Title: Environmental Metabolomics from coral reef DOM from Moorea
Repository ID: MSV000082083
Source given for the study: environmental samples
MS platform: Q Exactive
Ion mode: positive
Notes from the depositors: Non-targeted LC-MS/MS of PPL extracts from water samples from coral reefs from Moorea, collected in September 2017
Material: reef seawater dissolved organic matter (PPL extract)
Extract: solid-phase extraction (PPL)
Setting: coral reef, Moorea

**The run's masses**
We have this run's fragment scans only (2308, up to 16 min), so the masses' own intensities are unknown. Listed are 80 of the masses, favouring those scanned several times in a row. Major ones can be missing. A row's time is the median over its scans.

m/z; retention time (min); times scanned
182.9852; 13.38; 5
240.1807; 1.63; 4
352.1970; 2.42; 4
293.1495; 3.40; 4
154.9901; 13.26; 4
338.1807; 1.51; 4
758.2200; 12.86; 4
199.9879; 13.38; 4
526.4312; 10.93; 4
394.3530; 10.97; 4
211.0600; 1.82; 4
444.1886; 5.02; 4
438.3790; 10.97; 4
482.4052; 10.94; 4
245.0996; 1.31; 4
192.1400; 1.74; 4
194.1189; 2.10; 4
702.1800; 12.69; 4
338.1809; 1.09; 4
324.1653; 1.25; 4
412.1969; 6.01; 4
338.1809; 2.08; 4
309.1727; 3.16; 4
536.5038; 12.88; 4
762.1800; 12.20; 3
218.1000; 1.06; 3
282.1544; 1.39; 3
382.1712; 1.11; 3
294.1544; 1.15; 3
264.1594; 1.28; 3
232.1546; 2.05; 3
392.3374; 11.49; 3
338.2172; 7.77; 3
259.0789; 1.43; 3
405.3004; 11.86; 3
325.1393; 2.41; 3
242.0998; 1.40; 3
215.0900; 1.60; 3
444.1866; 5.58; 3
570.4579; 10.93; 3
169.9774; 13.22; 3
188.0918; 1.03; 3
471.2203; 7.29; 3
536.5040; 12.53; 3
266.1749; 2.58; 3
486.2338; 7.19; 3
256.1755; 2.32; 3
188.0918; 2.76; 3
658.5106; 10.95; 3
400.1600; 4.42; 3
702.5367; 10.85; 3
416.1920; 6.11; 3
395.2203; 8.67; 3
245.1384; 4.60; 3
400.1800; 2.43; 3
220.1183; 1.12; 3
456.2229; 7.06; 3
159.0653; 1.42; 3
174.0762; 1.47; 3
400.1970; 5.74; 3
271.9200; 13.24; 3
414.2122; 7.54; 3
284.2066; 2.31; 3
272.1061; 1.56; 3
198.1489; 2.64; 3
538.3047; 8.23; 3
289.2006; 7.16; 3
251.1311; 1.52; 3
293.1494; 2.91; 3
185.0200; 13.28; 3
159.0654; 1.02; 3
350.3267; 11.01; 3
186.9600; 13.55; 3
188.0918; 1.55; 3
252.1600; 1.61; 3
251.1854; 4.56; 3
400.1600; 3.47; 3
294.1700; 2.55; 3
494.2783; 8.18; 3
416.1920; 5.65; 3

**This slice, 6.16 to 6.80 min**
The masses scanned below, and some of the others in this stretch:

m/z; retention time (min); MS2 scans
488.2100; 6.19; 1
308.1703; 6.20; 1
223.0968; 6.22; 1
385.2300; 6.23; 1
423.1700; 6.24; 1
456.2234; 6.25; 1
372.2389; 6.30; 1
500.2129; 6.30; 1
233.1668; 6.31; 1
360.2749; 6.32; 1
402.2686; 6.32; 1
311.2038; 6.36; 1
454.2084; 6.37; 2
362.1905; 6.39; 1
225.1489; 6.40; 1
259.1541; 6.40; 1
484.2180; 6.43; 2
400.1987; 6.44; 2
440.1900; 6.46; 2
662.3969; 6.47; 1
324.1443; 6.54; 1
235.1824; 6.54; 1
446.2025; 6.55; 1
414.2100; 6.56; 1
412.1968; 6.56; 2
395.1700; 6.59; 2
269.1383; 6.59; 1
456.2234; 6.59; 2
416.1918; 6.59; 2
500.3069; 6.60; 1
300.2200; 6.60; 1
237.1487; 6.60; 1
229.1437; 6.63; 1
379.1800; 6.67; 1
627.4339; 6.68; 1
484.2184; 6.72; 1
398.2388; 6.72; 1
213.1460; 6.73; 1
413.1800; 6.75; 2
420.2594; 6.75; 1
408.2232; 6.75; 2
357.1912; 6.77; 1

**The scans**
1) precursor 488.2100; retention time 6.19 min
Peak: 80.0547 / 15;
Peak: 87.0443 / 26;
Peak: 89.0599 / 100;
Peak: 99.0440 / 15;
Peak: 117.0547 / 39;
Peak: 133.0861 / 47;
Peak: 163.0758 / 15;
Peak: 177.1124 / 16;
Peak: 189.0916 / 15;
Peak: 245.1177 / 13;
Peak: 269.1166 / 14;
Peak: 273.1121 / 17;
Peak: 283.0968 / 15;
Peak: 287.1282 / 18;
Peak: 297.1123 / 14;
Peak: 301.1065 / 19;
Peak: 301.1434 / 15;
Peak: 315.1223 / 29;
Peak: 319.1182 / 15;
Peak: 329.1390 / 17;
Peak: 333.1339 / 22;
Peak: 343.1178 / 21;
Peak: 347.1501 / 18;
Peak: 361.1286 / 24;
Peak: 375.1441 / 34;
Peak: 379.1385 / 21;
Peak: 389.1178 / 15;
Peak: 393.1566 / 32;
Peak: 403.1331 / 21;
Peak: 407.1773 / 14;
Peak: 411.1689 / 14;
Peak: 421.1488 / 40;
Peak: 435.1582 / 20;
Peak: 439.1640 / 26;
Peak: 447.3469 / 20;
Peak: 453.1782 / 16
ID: Likely formula C22H30O11 ([M+NH4]+, ion C22H34NO11+). Estimated probability 0.93.
Fragment ions: 87.0443: C4H7O2+; 89.0599: C4H9O2+; 99.0440: C5H7O2+; 117.0547: C5H9O3+; 133.0861: C6H13O3+; 163.0758: C10H11O2+; 177.1124: C8H17O4+; 189.0916: C12H13O2+; 245.1177: C15H17O3+; 329.1390: C19H21O5+; 343.1178: C19H19O6+; 347.1501: C19H23O6+; 361.1286: C19H21O7+; 375.1441: C20H23O7+; 379.1385: C19H23O8+; 407.1773: C17H29NO10+•; 421.1488: C21H25O9+

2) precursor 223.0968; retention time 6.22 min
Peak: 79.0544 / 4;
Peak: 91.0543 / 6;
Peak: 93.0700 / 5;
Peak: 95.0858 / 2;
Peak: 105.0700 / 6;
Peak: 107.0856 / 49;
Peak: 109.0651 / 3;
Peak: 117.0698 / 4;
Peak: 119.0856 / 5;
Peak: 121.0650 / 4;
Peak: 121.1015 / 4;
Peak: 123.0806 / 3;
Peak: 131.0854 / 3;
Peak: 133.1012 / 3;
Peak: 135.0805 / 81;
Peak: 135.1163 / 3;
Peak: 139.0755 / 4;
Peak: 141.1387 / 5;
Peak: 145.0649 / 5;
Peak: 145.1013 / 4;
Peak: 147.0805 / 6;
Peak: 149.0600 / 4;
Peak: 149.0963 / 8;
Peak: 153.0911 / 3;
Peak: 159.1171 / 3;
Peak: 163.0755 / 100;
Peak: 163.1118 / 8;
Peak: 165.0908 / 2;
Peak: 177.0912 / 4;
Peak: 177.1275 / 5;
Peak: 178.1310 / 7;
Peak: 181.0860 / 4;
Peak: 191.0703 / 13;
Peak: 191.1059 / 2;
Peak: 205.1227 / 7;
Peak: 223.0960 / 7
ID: Ion formula C12H15O4+; adduct and structure open. Estimated probability 1.00.
Fragment ions: 79.0544: C6H7+; 91.0543: C7H7+; 93.0700: C7H9+; 105.0700: C8H9+; 107.0856: C8H11+; 117.0698: C9H9+; 119.0856: C9H11+; 121.0650: C8H9O+; 135.0805: C9H11O+ (loss of C3H4O3); 139.0755: C8H11O2+ (loss of C4H4O2); 145.0649: C10H9O+ (loss of C2H6O3); 145.1013: C11H13+ (loss of CH2O4); 147.0805: C10H11O+ (loss of C2H4O3); 149.0963: C10H13O+ (loss of C2H2O3); 163.0755: C10H11O2+ (loss of C2H4O2); 191.0703: C11H11O3+ (loss of CH4O); 223.0960: C12H15O4+ precursor

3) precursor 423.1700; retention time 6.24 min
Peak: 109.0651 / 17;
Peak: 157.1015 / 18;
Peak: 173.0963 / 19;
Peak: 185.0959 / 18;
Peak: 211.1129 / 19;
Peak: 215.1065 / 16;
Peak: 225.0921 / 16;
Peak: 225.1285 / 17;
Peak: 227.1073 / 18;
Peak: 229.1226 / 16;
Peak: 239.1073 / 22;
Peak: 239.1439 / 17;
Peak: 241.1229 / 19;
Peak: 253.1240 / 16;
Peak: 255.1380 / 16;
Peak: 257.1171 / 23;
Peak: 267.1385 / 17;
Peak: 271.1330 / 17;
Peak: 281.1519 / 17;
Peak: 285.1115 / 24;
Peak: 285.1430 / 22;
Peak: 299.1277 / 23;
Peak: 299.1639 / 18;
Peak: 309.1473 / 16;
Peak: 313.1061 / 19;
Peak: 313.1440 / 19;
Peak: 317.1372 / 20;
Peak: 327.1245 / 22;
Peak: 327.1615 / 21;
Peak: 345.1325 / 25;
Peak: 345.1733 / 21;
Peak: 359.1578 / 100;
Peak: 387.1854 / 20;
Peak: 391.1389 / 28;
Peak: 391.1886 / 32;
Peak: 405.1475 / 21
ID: Low-mass fragments fit 157.1015 C12H13+, 109.0651 C7H9O+.

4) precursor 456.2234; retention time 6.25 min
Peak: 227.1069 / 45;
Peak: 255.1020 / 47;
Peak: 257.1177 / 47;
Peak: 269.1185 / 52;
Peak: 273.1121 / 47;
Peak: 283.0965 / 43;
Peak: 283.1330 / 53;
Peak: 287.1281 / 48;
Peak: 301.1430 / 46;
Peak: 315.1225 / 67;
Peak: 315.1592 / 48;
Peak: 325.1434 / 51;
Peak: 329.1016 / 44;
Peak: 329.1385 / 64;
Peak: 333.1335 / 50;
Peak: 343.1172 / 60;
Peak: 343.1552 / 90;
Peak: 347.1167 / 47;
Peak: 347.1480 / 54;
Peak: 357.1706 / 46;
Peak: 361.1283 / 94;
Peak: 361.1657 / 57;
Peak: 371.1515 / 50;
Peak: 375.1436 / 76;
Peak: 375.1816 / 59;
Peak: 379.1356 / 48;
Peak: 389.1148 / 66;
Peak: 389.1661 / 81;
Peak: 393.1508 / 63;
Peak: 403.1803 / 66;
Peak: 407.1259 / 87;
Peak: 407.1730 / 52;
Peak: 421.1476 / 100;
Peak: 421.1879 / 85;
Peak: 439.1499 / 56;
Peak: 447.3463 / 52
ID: Ion formula C22H34NO9+; adduct and structure open.

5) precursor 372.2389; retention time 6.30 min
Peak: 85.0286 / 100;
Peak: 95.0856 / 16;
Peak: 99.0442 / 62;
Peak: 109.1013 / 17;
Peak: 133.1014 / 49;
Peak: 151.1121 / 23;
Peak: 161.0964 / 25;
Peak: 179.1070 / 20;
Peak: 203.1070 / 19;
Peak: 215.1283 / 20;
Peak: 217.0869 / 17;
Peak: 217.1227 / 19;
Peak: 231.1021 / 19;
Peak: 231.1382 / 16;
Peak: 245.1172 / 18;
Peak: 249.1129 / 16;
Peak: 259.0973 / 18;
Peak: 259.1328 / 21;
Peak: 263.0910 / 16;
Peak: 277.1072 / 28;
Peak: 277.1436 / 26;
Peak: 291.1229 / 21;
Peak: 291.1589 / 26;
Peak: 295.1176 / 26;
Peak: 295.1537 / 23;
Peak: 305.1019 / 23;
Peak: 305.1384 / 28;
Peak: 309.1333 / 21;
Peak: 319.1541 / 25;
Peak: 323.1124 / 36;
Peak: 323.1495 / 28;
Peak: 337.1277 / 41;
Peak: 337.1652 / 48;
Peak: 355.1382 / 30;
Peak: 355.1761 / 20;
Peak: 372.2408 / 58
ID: Low-mass fragments fit 151.1121 C10H15O+, 133.1014 C10H13+, 109.1013 C8H13+, 99.0442 C5H7O2+, 95.0856 C7H11+, 85.0286 C4H5O2+. Candidate ion formulas, none certain: C19H34NO6+, score 0.13.

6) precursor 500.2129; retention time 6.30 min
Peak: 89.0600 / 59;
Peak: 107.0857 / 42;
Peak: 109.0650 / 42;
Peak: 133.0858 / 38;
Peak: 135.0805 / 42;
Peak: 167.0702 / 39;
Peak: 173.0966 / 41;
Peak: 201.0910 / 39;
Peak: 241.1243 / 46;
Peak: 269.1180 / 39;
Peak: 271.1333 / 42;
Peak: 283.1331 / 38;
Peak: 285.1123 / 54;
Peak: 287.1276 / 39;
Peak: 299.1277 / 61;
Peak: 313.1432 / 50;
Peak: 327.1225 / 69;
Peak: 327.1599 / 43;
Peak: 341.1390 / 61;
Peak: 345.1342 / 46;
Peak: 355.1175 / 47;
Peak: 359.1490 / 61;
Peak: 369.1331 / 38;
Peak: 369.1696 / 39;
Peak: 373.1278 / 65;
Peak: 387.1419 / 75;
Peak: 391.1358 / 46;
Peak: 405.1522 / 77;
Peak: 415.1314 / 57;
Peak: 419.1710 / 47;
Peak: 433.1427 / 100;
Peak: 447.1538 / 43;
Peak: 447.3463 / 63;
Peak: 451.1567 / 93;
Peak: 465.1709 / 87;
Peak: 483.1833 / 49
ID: Ion formula C23H34NO11+; adduct and structure open. This scan alone may not settle the call.

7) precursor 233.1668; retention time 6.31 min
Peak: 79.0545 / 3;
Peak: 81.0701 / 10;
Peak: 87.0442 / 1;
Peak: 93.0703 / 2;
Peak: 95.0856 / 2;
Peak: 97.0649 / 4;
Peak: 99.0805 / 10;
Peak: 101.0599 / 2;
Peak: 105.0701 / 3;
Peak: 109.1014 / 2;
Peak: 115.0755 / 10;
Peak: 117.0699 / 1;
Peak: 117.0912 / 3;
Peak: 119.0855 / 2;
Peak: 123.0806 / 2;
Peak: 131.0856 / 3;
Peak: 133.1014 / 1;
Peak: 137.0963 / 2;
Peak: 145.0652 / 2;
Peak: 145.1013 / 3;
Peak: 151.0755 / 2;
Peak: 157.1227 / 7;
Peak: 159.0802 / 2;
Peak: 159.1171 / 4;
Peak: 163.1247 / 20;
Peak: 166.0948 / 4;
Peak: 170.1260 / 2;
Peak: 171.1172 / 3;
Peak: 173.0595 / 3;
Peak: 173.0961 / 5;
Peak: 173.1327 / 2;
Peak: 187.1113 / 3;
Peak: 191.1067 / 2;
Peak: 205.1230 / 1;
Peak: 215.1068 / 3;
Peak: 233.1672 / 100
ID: Low-mass fragments fit 173.1327 C13H17+, 171.1172 C13H15+, 159.1171 C12H15+, 145.1013 C11H13+, 137.0963 C9H13O+, 133.1014 C10H13+, 131.0856 C10H11+, 123.0806 C8H11O+, 119.0855 C9H11+, 117.0699 C9H9+, 109.1014 C8H13+, 105.0701 C8H9+, 99.0805 C6H11O+, 97.0649 C6H9O+, 95.0856 C7H11+, 93.0703 C7H9+, 81.0701 C6H9+, 79.0545 C6H7+.

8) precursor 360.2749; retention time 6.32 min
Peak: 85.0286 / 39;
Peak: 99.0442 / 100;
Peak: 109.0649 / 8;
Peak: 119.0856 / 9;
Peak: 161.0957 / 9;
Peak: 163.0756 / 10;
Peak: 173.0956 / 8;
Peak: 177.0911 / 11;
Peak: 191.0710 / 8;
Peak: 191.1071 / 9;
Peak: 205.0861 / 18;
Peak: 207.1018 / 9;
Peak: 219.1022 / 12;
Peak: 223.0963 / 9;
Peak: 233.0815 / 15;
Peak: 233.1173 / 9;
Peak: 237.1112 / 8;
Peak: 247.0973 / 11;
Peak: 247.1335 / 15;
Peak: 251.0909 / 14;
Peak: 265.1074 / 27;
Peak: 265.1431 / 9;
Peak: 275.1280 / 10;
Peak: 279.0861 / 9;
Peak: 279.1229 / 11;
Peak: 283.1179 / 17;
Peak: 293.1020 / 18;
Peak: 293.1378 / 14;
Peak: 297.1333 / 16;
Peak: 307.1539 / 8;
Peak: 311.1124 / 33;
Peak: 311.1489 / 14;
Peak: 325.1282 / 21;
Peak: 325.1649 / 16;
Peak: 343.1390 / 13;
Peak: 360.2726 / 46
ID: Ion formula probably C19H38NO5+. This scan alone may not settle the call.

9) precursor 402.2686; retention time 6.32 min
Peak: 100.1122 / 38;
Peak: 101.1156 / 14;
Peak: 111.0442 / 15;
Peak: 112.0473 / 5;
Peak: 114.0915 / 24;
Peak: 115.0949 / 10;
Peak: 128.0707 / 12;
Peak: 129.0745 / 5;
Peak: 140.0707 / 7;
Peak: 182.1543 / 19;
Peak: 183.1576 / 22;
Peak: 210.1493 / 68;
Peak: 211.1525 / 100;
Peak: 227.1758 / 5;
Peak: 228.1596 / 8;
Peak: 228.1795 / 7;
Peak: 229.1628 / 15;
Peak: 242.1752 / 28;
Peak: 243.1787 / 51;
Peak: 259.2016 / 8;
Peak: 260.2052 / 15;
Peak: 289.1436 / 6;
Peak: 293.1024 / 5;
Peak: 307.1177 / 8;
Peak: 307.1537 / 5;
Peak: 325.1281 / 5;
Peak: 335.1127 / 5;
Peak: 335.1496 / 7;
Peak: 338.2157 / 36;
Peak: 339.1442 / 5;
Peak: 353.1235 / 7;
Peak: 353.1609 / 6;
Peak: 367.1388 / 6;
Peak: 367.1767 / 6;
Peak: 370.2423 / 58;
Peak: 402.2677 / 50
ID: Ion formula probably C20H37N2O6+. What was isolated is the M+1 isotope of that ion.

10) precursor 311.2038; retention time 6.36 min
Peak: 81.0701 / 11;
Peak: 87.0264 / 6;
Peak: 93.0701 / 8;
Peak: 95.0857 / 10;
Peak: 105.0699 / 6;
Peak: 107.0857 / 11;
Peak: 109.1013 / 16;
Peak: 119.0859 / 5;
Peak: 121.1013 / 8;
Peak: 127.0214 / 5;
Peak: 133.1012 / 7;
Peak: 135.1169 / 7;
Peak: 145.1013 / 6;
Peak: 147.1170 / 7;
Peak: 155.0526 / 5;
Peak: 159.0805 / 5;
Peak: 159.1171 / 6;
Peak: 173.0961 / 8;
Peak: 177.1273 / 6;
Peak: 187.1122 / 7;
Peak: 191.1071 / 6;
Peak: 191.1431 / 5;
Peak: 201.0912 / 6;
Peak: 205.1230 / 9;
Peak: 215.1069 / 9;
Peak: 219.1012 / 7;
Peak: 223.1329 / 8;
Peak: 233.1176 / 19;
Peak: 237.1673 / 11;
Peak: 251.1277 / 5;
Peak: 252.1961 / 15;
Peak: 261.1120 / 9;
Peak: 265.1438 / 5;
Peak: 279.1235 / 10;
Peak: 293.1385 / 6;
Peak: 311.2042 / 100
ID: Low-mass fragments fit 147.1170 C11H15+, 135.1169 C10H15+, 133.1012 C10H13+, 121.1013 C9H13+, 119.0859 C9H11+, 109.1013 C8H13+, 107.0857 C8H11+, 105.0699 C8H9+, 95.0857 C7H11+, 93.0701 C7H9+, 81.0701 C6H9+.

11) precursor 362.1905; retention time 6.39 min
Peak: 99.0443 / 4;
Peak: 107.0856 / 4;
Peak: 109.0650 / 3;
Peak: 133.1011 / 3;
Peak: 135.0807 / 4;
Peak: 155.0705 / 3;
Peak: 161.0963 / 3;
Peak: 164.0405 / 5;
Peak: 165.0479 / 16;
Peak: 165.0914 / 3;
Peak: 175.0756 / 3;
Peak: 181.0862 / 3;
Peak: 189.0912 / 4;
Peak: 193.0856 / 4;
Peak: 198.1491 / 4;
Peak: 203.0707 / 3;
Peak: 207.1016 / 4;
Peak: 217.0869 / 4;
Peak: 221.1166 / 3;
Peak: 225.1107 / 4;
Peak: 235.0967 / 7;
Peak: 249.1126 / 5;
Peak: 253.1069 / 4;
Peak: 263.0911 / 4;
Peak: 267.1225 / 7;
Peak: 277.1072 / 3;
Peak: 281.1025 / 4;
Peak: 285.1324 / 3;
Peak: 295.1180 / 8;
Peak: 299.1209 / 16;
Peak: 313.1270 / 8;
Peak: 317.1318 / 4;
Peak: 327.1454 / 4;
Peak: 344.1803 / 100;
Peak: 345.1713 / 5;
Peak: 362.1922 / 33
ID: Ion formula probably C19H28N3O2S+. Estimated probability 0.52.
Fragment ions: 107.0856: C8H11+; 165.0479: C8H9N2S+; 189.0912: C12H13O2+; 198.1491: C11H20NO2+; 299.1209: C17H19N2OS+; 344.1803: C19H26N3OS+ (loss of H2O); 362.1922: C19H28N3O2S+ precursor

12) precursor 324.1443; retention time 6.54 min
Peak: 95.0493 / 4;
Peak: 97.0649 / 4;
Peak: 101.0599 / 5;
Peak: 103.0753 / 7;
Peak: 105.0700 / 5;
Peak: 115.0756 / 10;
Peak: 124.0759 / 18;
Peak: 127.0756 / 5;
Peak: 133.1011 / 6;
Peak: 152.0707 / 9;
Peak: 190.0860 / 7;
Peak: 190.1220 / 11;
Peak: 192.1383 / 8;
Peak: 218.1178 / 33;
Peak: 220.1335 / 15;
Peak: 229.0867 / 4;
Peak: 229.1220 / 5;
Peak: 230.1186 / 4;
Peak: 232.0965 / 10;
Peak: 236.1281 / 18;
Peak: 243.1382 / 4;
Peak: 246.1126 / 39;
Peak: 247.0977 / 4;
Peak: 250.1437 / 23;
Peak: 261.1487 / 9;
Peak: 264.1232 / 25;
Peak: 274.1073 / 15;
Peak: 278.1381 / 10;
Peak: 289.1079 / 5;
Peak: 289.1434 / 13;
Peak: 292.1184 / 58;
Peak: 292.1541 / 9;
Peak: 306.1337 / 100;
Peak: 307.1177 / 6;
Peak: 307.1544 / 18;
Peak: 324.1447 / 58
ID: Likely formula C16H21NO6 ([M+H]+, ion C16H22NO6+). Estimated probability 0.87.
Fragment ions: 95.0493: C6H7O+; 97.0649: C6H9O+; 101.0599: C5H9O2+; 103.0753: C5H11O2+; 105.0700: C8H9+; 115.0756: C6H11O2+; 124.0759: C7H10NO+; 127.0756: C7H11O2+; 133.1011: C10H13+; 152.0707: C8H10NO2+; 190.0860: C11H12NO2+; 190.1220: C12H16NO+; 192.1383: C12H18NO+; 218.1178: C13H16NO2+; 220.1335: C13H18NO2+; 229.0867: C14H13O3+; 229.1220: C15H17O2+ (loss of CH5NO4); 230.1186: C14H16NO2+ (loss of C2H6O4); 232.0965: C13H14NO3+ (loss of C3H8O3); 236.1281: C13H18NO3+ (loss of C3H4O3); 246.1126: C14H16NO3+ (loss of C2H6O3); 250.1437: C14H20NO3+ (loss of C2H2O3); 264.1232: C14H18NO4+ (loss of C2H4O2); 274.1073: C15H16NO4+; 278.1381: C15H20NO4+ (loss of CH2O2); 289.1079: C16H17O5+ (loss of H2O + NH3); 292.1184: C15H18NO5+ (loss of CH4O); 306.1337: C16H20NO5+ (loss of H2O); 307.1177: C16H19O6+ (loss of NH3); 324.1447: C16H22NO6+ precursor

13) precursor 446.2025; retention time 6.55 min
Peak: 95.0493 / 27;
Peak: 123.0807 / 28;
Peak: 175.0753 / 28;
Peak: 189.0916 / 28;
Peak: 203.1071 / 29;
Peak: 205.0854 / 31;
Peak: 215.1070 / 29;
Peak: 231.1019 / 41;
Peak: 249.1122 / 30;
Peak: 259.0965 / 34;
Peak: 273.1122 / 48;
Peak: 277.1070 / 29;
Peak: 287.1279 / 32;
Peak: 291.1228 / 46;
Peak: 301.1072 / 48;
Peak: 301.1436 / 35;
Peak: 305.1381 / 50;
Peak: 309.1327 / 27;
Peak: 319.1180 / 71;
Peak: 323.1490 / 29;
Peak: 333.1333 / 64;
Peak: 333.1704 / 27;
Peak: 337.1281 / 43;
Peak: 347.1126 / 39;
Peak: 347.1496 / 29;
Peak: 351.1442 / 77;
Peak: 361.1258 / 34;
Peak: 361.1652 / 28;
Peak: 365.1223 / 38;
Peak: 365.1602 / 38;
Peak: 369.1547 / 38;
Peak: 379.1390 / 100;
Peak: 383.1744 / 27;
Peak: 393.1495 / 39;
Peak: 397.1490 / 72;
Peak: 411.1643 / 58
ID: Likely formula C20H28O10 ([M+NH4]+, ion C20H32NO10+). Estimated probability 0.95.
Fragment ions: 95.0493: C6H7O+; 123.0807: C8H11O+; 175.0753: C11H11O2+; 189.0916: C12H13O2+; 203.1071: C13H15O2+; 205.0854: C12H13O3+; 215.1070: C14H15O2+; 231.1019: C14H15O3+; 249.1122: C14H17O4+; 287.1279: C17H19O4+; 301.1072: C17H17O5+; 301.1436: C18H21O4+; 305.1381: C17H21O5+; 309.1327: C16H21O6+; 319.1180: C17H19O6+; 323.1490: C17H23O6+; 333.1333: C18H21O6+; 333.1704: C19H25O5+; 337.1281: C17H21O7+; 347.1126: C18H19O7+; 347.1496: C19H23O6+; 351.1442: C18H23O7+; 365.1223: C18H21O8+; 365.1602: C19H25O7+; 369.1547: C18H25O8+ (loss of C2H7NO2); 379.1390: C19H23O8+; 397.1490: C19H25O9+; 411.1643: C20H27O9+ (loss of H2O + NH3)

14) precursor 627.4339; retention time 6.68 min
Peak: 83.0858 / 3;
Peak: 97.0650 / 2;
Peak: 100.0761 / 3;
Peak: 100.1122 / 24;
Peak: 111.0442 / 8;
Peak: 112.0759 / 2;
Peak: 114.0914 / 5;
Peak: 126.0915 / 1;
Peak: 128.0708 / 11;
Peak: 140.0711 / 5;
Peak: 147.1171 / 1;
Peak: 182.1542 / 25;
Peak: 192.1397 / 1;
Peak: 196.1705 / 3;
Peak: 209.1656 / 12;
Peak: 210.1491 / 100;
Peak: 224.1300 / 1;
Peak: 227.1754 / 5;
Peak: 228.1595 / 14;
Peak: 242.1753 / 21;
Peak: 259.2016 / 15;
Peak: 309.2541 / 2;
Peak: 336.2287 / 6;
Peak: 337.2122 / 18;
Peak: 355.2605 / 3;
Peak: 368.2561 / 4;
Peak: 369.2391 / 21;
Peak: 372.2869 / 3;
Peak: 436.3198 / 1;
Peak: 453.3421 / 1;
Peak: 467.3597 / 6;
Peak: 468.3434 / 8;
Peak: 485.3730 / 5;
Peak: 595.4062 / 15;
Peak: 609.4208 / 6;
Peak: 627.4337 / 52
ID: Likely formula C32H58N4O8 ([M+H]+, ion C32H59N4O8+). Estimated probability 0.99. Likely class: Fatty Acyls.
Fragment ions: 100.1122: C6H14N+; 111.0442: C6H7O2+; 114.0914: C6H12NO+; 128.0708: C6H10NO2+; 140.0711: C7H10NO2+; 182.1542: C11H20NO+; 209.1656: C12H21N2O+; 210.1491: C12H20NO2+; 227.1754: C12H23N2O2+; 228.1595: C12H22NO3+; 242.1753: C13H24NO3+; 259.2016: C13H27N2O3+; 336.2287: C18H30N3O3+; 337.2122: C18H29N2O4+; 369.2391: C19H33N2O5+; 468.3434: C25H46N3O5+; 485.3730: C30H49N2O3+; 595.4062: C31H55N4O7+ (loss of CH4O); 609.4208: C32H57N4O7+ (loss of H2O); 627.4337: C32H59N4O8+ precursor

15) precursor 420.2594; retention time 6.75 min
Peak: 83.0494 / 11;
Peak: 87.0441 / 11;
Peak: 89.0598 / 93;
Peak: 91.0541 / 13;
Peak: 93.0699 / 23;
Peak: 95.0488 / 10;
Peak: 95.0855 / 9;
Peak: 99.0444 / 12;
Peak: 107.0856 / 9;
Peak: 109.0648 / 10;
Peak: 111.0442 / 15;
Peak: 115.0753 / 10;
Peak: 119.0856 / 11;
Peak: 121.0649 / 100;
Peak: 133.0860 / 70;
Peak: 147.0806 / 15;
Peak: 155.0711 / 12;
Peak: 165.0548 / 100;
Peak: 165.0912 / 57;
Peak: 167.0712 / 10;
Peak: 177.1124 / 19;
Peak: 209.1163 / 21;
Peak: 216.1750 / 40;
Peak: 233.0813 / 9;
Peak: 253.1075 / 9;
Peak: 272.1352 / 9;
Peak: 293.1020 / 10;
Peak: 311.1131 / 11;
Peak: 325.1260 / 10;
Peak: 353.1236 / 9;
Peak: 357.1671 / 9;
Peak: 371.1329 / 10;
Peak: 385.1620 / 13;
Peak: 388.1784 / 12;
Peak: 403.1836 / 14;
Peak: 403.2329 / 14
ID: Ion formula C20H38NO8+; adduct and structure open. Estimated probability 0.94.
Fragment ions: 83.0494: C5H7O+; 87.0441: C4H7O2+; 89.0598: C4H9O2+; 91.0541: C7H7+; 93.0699: C7H9+; 95.0488: C6H7O+; 95.0855: C7H11+; 99.0444: C5H7O2+; 107.0856: C8H11+; 109.0648: C7H9O+; 111.0442: C6H7O2+; 115.0753: C6H11O2+; 119.0856: C9H11+; 121.0649: C8H9O+; 133.0860: C6H13O3+; 147.0806: C10H11O+; 155.0711: C8H11O3+; 165.0548: C9H9O3+; 165.0912: C10H13O2+; 167.0712: C9H11O3+; 177.1124: C8H17O4+; 216.1750: C15H22N+; 272.1352: C9H22NO8+; 403.2329: C20H35O8+ (loss of NH3)

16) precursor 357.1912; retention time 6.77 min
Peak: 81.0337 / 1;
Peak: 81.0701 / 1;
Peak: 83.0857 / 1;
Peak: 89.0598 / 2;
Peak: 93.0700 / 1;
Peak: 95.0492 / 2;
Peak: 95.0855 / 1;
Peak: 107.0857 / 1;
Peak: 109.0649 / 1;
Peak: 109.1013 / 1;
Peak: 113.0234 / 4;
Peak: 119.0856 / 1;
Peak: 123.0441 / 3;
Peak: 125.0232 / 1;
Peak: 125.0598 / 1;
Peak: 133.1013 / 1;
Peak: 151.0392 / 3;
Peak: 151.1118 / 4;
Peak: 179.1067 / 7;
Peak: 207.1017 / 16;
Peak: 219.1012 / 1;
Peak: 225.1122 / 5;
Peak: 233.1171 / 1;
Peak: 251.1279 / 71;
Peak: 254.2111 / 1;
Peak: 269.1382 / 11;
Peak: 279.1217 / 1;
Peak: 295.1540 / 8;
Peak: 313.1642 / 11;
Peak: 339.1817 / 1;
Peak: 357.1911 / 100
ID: Ion formula probably C18H29O7+. Another ion of the same compound would help confirm this. Estimated probability 0.89.
Fragment ions: 113.0234: C5H5O3+; 151.0392: C8H7O3+; 151.1118: C10H15O+; 179.1067: C11H15O2+; 207.1017: C12H15O3+; 225.1122: C12H17O4+; 251.1279: C14H19O4+; 269.1382: C14H21O5+ (loss of C4H8O2); 295.1540: C16H23O5+ (loss of C2H6O2); 313.1642: C16H25O6+ (loss of C2H4O); 357.1911: C18H29O7+ precursor

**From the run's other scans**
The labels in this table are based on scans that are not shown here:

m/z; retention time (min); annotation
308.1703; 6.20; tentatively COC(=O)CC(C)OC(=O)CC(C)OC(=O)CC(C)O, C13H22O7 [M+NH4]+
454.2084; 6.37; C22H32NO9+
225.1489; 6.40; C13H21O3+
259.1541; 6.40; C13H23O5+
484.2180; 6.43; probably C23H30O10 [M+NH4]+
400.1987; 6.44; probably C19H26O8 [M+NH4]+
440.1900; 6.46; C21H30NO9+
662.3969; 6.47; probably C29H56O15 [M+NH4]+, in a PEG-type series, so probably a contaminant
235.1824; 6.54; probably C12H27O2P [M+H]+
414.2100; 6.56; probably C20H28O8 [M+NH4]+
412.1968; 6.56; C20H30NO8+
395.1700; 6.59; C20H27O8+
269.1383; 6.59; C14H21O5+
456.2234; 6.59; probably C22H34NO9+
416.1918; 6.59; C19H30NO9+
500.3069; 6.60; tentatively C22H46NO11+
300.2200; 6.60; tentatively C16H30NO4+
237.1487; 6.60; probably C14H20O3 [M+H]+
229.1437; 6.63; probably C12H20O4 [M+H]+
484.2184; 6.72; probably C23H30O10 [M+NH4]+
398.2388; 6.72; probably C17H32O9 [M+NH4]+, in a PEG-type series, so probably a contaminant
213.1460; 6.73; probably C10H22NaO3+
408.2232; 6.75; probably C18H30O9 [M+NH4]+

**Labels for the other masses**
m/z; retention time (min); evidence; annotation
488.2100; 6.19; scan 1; probably C22H30O11 [M+NH4]+
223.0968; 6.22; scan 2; C12H15O4+
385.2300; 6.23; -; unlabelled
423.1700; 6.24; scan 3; unlabelled
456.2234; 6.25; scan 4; probably C22H34NO9+
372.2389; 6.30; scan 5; unlabelled
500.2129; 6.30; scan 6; probably C23H34NO11+
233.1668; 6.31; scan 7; unlabelled
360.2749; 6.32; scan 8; tentatively C19H38NO5+
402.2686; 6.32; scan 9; perhaps an isotope peak of C20H37N2O6+
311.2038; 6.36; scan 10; unlabelled
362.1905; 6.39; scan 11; tentatively C19H28N3O2S+
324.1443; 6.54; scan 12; probably C16H21NO6 [M+H]+
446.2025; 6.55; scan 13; probably C20H28O10 [M+NH4]+
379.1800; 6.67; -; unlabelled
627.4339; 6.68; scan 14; probably C32H58N4O8 [M+H]+
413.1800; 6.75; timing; probably [M+Na]+ of the molecule that gives 408.2232 (C18H30O9)
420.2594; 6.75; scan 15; C20H38NO8+, in a PEG-type series, so probably a contaminant
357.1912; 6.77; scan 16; tentatively C18H29O7+

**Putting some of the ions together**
- At 6.75 min, 2 masses probably come from one molecule, C18H30O9: 408.2232 [M+NH4]+ and 413.1800 [M+Na]+.